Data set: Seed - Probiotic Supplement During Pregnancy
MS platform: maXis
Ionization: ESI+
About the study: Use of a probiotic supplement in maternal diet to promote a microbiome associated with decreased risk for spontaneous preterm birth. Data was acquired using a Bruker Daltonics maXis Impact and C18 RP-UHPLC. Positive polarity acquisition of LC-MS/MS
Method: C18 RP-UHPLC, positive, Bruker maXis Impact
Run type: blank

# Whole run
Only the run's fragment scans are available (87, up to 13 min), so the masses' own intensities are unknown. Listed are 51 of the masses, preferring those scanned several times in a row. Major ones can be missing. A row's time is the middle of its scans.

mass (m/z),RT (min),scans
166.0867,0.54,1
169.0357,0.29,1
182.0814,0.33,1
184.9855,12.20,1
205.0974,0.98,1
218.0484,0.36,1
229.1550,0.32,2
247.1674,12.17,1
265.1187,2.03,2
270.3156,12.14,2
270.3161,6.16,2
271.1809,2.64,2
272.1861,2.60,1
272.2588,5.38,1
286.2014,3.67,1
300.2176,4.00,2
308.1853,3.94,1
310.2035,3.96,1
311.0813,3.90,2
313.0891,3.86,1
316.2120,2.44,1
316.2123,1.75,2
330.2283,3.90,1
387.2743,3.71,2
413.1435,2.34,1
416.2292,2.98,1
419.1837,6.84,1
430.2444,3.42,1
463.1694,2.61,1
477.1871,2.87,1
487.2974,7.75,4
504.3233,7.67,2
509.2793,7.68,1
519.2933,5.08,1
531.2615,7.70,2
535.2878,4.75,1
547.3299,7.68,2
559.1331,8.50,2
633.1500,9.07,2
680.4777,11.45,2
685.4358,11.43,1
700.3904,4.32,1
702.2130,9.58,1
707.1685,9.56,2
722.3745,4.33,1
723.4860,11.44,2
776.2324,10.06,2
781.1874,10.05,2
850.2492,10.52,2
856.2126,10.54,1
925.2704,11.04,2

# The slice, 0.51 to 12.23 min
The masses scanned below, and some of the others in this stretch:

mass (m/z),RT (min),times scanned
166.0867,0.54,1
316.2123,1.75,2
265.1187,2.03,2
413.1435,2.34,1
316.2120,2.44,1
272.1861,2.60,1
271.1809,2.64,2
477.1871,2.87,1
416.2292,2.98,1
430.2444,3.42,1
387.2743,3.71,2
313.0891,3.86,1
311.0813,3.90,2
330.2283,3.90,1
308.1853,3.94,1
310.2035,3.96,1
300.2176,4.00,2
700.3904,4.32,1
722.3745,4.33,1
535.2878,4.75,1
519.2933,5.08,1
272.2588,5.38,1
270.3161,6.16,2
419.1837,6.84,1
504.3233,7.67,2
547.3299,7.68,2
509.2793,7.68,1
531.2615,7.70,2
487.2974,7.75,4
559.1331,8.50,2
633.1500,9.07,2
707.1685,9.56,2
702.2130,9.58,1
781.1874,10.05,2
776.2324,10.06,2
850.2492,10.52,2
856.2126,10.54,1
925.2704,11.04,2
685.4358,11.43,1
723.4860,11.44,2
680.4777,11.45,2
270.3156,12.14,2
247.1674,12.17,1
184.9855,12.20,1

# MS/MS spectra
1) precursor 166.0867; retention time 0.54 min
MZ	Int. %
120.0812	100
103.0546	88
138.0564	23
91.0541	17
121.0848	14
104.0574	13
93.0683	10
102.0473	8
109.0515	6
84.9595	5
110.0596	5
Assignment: Likely Phenylalanine, NC(Cc1ccccc1)C(=O)O (C9H11NO2, [M+H]+). Likely class: Carboxylic acids and derivatives.
Chance of each structure for C9H11NO2 [M+H]+: Phenylalanine, NC(Cc1ccccc1)C(=O)O, p=0.87 | none of these, p=0.13
Assigned peaks: m/z 91.0541 C7H7+ benzyl/tropylium | m/z 93.0683 C7H9+ (loss of C2H3NO2) | m/z 103.0546 C8H7+ (loss of CH5NO2) | m/z 110.0596 C6H8NO+ (loss of C3H4O) | m/z 120.0812 C8H10N+ phenylalanine immonium | m/z 138.0564 C7H8NO2+ (loss of C2H4)

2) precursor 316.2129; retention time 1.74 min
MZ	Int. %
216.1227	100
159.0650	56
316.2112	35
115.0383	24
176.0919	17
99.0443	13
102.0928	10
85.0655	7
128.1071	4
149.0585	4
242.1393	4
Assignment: Tentatively COC(=O)CCC(=O)OCCN1C(C)(C)CC(O)CC1(C)C (C16H29NO5, [M+H]+).
Chance of each structure for C16H29NO5 [M+H]+: COC(=O)CCC(=O)OCCN1C(C)(C)CC(O)CC1(C)C, p=0.64 | C=C(CC(=O)OC)OOCCN1C(C)(C)CC(O)CC1(C)C, p=0.06 | COC(=O)CCC(=O)OCCN1C(C)(C)CCC(O)C1(C)C, p=0.03 | none of these, p=0.27
Assigned peaks: m/z 85.0655 C5H9O+ | m/z 99.0443 C5H7O2+ | m/z 102.0928 C5H12NO+ | m/z 115.0383 C5H7O3+ | m/z 128.1071 C7H14NO+ | m/z 149.0585 C9H9O2+ | m/z 159.0650 C7H11O4+ | m/z 176.0919 C7H14NO4+ | m/z 216.1227 C10H18NO4+ | m/z 242.1393 C12H20NO4+ (loss of C4H10O) | m/z 316.2112 precursor

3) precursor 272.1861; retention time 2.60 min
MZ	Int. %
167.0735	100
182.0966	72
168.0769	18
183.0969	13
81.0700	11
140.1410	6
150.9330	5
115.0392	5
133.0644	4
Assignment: Likely Doxylamine, CN(C)CCOC(C)(c1ccccc1)c1ccccn1 (C17H22N2O, [M+H]+). The selected precursor is its M+1 isotope peak.

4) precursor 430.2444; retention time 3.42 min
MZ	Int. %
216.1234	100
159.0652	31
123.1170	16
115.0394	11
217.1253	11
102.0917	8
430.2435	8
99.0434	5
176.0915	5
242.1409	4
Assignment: Likely COC(=O)CCC(=O)OCCN1C(C)(C)CC(OC(=O)CCC(=O)OC)CC1(C)C (C21H35NO8, [M+H]+).
Chance of each structure for C21H35NO8 [M+H]+: COC(=O)CCC(=O)OCCN1C(C)(C)CC(OC(=O)CCC(=O)OC)CC1(C)C, p=0.78 | none of these, p=0.22
Assigned peaks: m/z 99.0434 C5H7O2+ | m/z 102.0917 C5H12NO+ | m/z 115.0394 C5H7O3+ | m/z 123.1170 C9H15+ | m/z 159.0652 C7H11O4+ | m/z 176.0915 C7H14NO4+ | m/z 216.1234 C10H18NO4+ | m/z 242.1409 C12H20NO4+ | m/z 430.2435 precursor

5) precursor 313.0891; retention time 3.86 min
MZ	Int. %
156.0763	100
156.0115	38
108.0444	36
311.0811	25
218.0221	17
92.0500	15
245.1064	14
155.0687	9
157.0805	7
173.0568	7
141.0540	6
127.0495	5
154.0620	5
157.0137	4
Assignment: Tentatively Sulfadimethoxine, COc1cc(NS(=O)(=O)c2ccc(N)cc2)nc(OC)n1 (C12H14N4O4S, [M+H]+). The selected precursor is its M+2 isotope peak.

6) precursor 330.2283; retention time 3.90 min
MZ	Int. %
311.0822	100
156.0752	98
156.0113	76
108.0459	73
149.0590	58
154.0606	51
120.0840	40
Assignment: The ion is C17H32NO5+. This scan alone may not settle the call. Some main peaks are unassigned, so the spectrum may be mixed.

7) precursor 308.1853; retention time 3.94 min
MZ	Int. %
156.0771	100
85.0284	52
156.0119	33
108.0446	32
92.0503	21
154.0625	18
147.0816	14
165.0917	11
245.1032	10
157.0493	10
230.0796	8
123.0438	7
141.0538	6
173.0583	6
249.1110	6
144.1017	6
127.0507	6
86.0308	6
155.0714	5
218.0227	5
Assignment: Best ion formula, uncertain: C17H26NO4+.
Assigned peaks: m/z 85.0284 C4H5O2+ | m/z 92.0503 C6H6N+ | m/z 108.0446 C6H6NO+ | m/z 123.0438 C7H7O2+ | m/z 141.0538 C7H9O3+ | m/z 144.1017 C7H14NO2+ | m/z 147.0816 C10H11O+ | m/z 155.0714 C8H11O3+ | m/z 157.0493 C7H9O4+ | m/z 165.0917 C10H13O2+ | m/z 249.1110 C14H17O4+ (loss of C3H9N)

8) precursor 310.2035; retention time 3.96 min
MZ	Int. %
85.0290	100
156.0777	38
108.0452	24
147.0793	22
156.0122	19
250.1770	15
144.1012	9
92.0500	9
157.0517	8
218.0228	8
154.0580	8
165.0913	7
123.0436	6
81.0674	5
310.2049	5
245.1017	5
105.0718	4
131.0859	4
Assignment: A weak lead: CAR 10:3, C17H27NO4, [M+H]+.
Assigned peaks: m/z 85.0290 C4H5O2+ | m/z 92.0500 C6H6N+ | m/z 105.0718 C8H9+ | m/z 108.0452 C6H6NO+ | m/z 123.0436 C7H7O2+ | m/z 131.0859 C10H11+ | m/z 144.1012 C7H14NO2+ | m/z 147.0793 C10H11O+ | m/z 165.0913 C10H13O2+ | m/z 310.2049 precursor

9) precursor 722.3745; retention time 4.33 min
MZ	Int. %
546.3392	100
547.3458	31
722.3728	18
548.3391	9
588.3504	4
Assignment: Likely formula C35H57NO13 ([M+Na]+, ion C35H57NNaO13+). This ion alone may not settle the call.
Assigned peaks: m/z 546.3392 C29H49NNaO7+ | m/z 722.3728 precursor

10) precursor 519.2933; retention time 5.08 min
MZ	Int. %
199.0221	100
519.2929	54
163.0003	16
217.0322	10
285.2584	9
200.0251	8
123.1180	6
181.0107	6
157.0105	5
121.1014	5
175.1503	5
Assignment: [M+Na]+ of C27H44O8; probably Pregnanediol glucuronide, CC(O)C1CCC2C3CCC4CC(OC5OC(C(=O)O)C(O)C(O)C5O)CCC4(C)C3CCC12C or a near isomer. Likely class: Steroids and steroid derivatives.
Assigned peaks: m/z 121.1014 C9H13+ | m/z 123.1180 C9H15+ | m/z 157.0105 C4H6NaO5+ | m/z 163.0003 C6H4NaO4+ | m/z 175.1503 C13H19+ | m/z 181.0107 C6H6NaO5+ | m/z 519.2929 precursor

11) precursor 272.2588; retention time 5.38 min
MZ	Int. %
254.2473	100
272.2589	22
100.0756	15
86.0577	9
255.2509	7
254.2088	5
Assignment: Likely formula C16H33NO2 ([M+H]+, ion C16H34NO2+).
Chance of each structure for C16H33NO2 [M+H]+: CCCCCCCCCCCCN1CCOC(O)C1 (in silico), p=0.11 | none of these, p=0.89
Assigned peaks: m/z 100.0756 C5H10NO+ | m/z 254.2473 C16H32NO+ (loss of H2O) | m/z 272.2589 precursor

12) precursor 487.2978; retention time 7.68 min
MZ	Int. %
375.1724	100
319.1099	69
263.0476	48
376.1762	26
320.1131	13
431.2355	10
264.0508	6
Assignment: Tentatively CC(C)(C)c1cc2c(c(C(C)(C)C)c1)OP(=O)(O)Oc1c(cc(C(C)(C)C)cc1C(C)(C)C)C2 (C29H43O4P, [M+H]+). Likely class: Organic phosphoric acids and derivatives.
Chance of each structure for C29H43O4P [M+H]+: CC(C)(C)c1cc2c(c(C(C)(C)C)c1)OP(=O)(O)Oc1c(cc(C(C)(C)C)cc1C(C)(C)C)C2, p=0.58 | none of these, p=0.42
Assigned peaks: m/z 319.1099 C17H20O4P+ | m/z 375.1724 C21H28O4P+ | m/z 431.2355 C25H36O4P+ (loss of C4H8)

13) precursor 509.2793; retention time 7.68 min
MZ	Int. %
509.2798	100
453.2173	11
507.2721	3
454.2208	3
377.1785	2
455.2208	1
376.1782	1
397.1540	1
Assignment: Elutes with scan 12, and the two masses fit one molecule, C29H43O4P, as [M+H]+ there and [M+Na]+ here. Tentatively CC(C)(C)c1cc2c(c(C(C)(C)C)c1)OP(=O)(O)Oc1c(cc(C(C)(C)C)cc1C(C)(C)C)C2 (C29H43O4P, [M+Na]+). This ion alone may not settle the call.
Assigned peaks: m/z 397.1540 C21H27NaO4P+ | m/z 453.2173 C25H35NaO4P+ (loss of C4H8) | m/z 509.2798 precursor

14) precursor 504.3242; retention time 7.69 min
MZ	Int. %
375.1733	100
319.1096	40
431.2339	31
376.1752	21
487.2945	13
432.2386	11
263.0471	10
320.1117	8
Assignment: Comes out with scan 12, and together they fit one molecule, C29H43O4P, as [M+H]+ there and [M+NH4]+ here. The ion is then C29H47NO4P+.
Chance of each structure for C29H43O4P [M+NH4]+: CC(C)(C)c1cc2c(c(C(C)(C)C)c1)OP(=O)(O)Oc1c(cc(C(C)(C)C)cc1C(C)(C)C)C2, p=0.49 | none of these, p=0.51
Assigned peaks: m/z 319.1096 C17H20O4P+ | m/z 375.1733 C21H28O4P+ | m/z 431.2339 C25H36O4P+ (loss of C4H11N) | m/z 487.2945 C29H44O4P+ (loss of NH3)

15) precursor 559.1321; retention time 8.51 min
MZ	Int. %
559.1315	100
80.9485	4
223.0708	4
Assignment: Reads as siloxane background ion. This scan alone may not settle the call.

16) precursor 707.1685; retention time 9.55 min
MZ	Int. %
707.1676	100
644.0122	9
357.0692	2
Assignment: Reads as siloxane background ion. This scan alone may not settle the call.

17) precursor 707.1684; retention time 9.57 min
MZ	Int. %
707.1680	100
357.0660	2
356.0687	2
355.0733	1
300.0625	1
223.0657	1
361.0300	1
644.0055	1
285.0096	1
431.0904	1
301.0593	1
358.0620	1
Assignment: Reads as siloxane background ion. This scan alone may not settle the call.

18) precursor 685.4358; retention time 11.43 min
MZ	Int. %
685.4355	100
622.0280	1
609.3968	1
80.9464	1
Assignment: Best ion formula, uncertain: C42H63NaO4P+. This ion alone may not settle the call.

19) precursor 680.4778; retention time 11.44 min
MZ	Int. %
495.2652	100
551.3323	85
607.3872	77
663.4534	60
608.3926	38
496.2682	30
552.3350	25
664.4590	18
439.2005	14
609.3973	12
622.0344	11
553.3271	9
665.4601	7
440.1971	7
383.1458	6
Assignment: Best ion formula, uncertain: C42H67NO4P+.
Assigned peaks: m/z 439.2005 C26H32O4P+ | m/z 440.1971 C25H31NO4P+ | m/z 495.2652 C30H40O4P+ | m/z 551.3323 C34H48O4P+ | m/z 607.3872 C38H56O4P+ (loss of C4H11N) | m/z 663.4534 C42H64O4P+ (loss of NH3)

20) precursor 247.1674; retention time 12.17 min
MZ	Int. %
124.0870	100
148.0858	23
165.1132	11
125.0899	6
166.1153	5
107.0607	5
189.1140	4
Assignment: Best ion formula, uncertain: C12H19N6+.
Assigned peaks: m/z 107.0607 C6H7N2+ | m/z 124.0870 C6H10N3+ | m/z 148.0858 C8H10N3+ (loss of C4H9N3) | m/z 165.1132 C8H13N4+ (loss of C4H6N2) | m/z 189.1140 C10H13N4+ (loss of C2H6N2)

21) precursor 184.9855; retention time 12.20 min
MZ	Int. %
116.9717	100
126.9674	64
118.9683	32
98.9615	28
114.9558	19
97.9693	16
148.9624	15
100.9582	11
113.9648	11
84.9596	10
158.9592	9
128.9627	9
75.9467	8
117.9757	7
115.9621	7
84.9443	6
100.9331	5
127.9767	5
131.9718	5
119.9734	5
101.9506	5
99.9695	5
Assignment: Reads as inorganic or metal-containing ion.

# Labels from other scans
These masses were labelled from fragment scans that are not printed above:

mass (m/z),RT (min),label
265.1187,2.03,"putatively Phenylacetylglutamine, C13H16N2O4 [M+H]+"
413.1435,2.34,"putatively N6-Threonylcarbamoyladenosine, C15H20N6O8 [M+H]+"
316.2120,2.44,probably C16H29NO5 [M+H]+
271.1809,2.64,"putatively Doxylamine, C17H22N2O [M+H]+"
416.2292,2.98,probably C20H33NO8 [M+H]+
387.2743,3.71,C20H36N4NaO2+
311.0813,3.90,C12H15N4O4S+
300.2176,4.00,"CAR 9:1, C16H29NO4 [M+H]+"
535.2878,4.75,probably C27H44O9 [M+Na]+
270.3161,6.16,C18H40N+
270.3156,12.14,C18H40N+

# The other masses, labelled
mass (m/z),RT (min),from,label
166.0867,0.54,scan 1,"likely Phenylalanine, C9H11NO2 [M+H]+"
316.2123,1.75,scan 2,"tentatively COC(=O)CCC(=O)OCCN1C(C)(C)CC(O)CC1(C)C, C16H29NO5 [M+H]+, usually a lab contaminant"
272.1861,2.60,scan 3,perhaps an isotope peak of C17H23N2O+
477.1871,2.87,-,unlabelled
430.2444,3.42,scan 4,"likely COC(=O)CCC(=O)OCCN1C(C)(C)CC(OC(=O)CCC(=O)OC)CC1(C)C, C21H35NO8 [M+H]+, usually a lab contaminant"
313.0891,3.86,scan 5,perhaps an isotope peak of C12H15N4O4S+
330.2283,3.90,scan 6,probably C17H32NO5+ (the spectrum may be mixed)
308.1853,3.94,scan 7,tentatively C17H26NO4+
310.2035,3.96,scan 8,"tentatively CAR 10:3, C17H27NO4 [M+H]+"
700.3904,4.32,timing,probably [M+H]+ of the molecule that gives 722.3745 (C35H57NO13)
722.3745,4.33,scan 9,probably C35H57NO13 [M+Na]+
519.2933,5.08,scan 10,"likely Pregnanediol glucuronide or an isomer, C27H44O8 [M+Na]+"
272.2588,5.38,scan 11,probably C16H33NO2 [M+H]+
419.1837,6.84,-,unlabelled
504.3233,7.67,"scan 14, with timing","probably [M+NH4]+ of the molecule that gives 487.2974 (C29H43O4P), usually a lab contaminant"
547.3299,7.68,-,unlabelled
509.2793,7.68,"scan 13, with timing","probably [M+Na]+ of the molecule that gives 487.2974 (C29H43O4P), usually a lab contaminant"
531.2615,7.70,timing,"probably [M+2Na-H]+ of the molecule that gives 487.2974 (C29H43O4P), usually a lab contaminant"
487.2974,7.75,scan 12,"tentatively CC(C)(C)c1cc2c(c(C(C)(C)C)c1)OP(=O)(O)Oc1c(cc(C(C)(C)C)cc1C(C)(C)C)C2, C29H43O4P [M+H]+, usually a lab contaminant"
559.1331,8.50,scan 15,probably a siloxane background ion
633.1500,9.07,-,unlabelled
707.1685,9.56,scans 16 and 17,probably a siloxane background ion
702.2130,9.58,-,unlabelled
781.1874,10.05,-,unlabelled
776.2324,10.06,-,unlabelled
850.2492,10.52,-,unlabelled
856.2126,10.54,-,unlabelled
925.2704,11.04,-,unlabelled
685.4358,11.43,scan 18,tentatively C42H63NaO4P+
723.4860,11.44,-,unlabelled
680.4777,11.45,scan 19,tentatively C42H67NO4P+
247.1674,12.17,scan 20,tentatively C12H19N6+
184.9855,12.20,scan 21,probably an inorganic or metal-containing ion

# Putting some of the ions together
- At 4.33 min, 2 masses probably come from one molecule, C35H57NO13: 722.3745 [M+Na]+ and 700.3904 [M+H]+.
- At 7.75 min, 4 masses probably come from one molecule, tentatively CC(C)(C)c1cc2c(c(C(C)(C)C)c1)OP(=O)(O)Oc1c(cc(C(C)(C)C)cc1C(C)(C)C)C2 (C29H43O4P), usually a lab contaminant: 487.2974 [M+H]+, 509.2793 [M+Na]+, 504.3233 [M+NH4]+ and 531.2615 [M+2Na-H]+.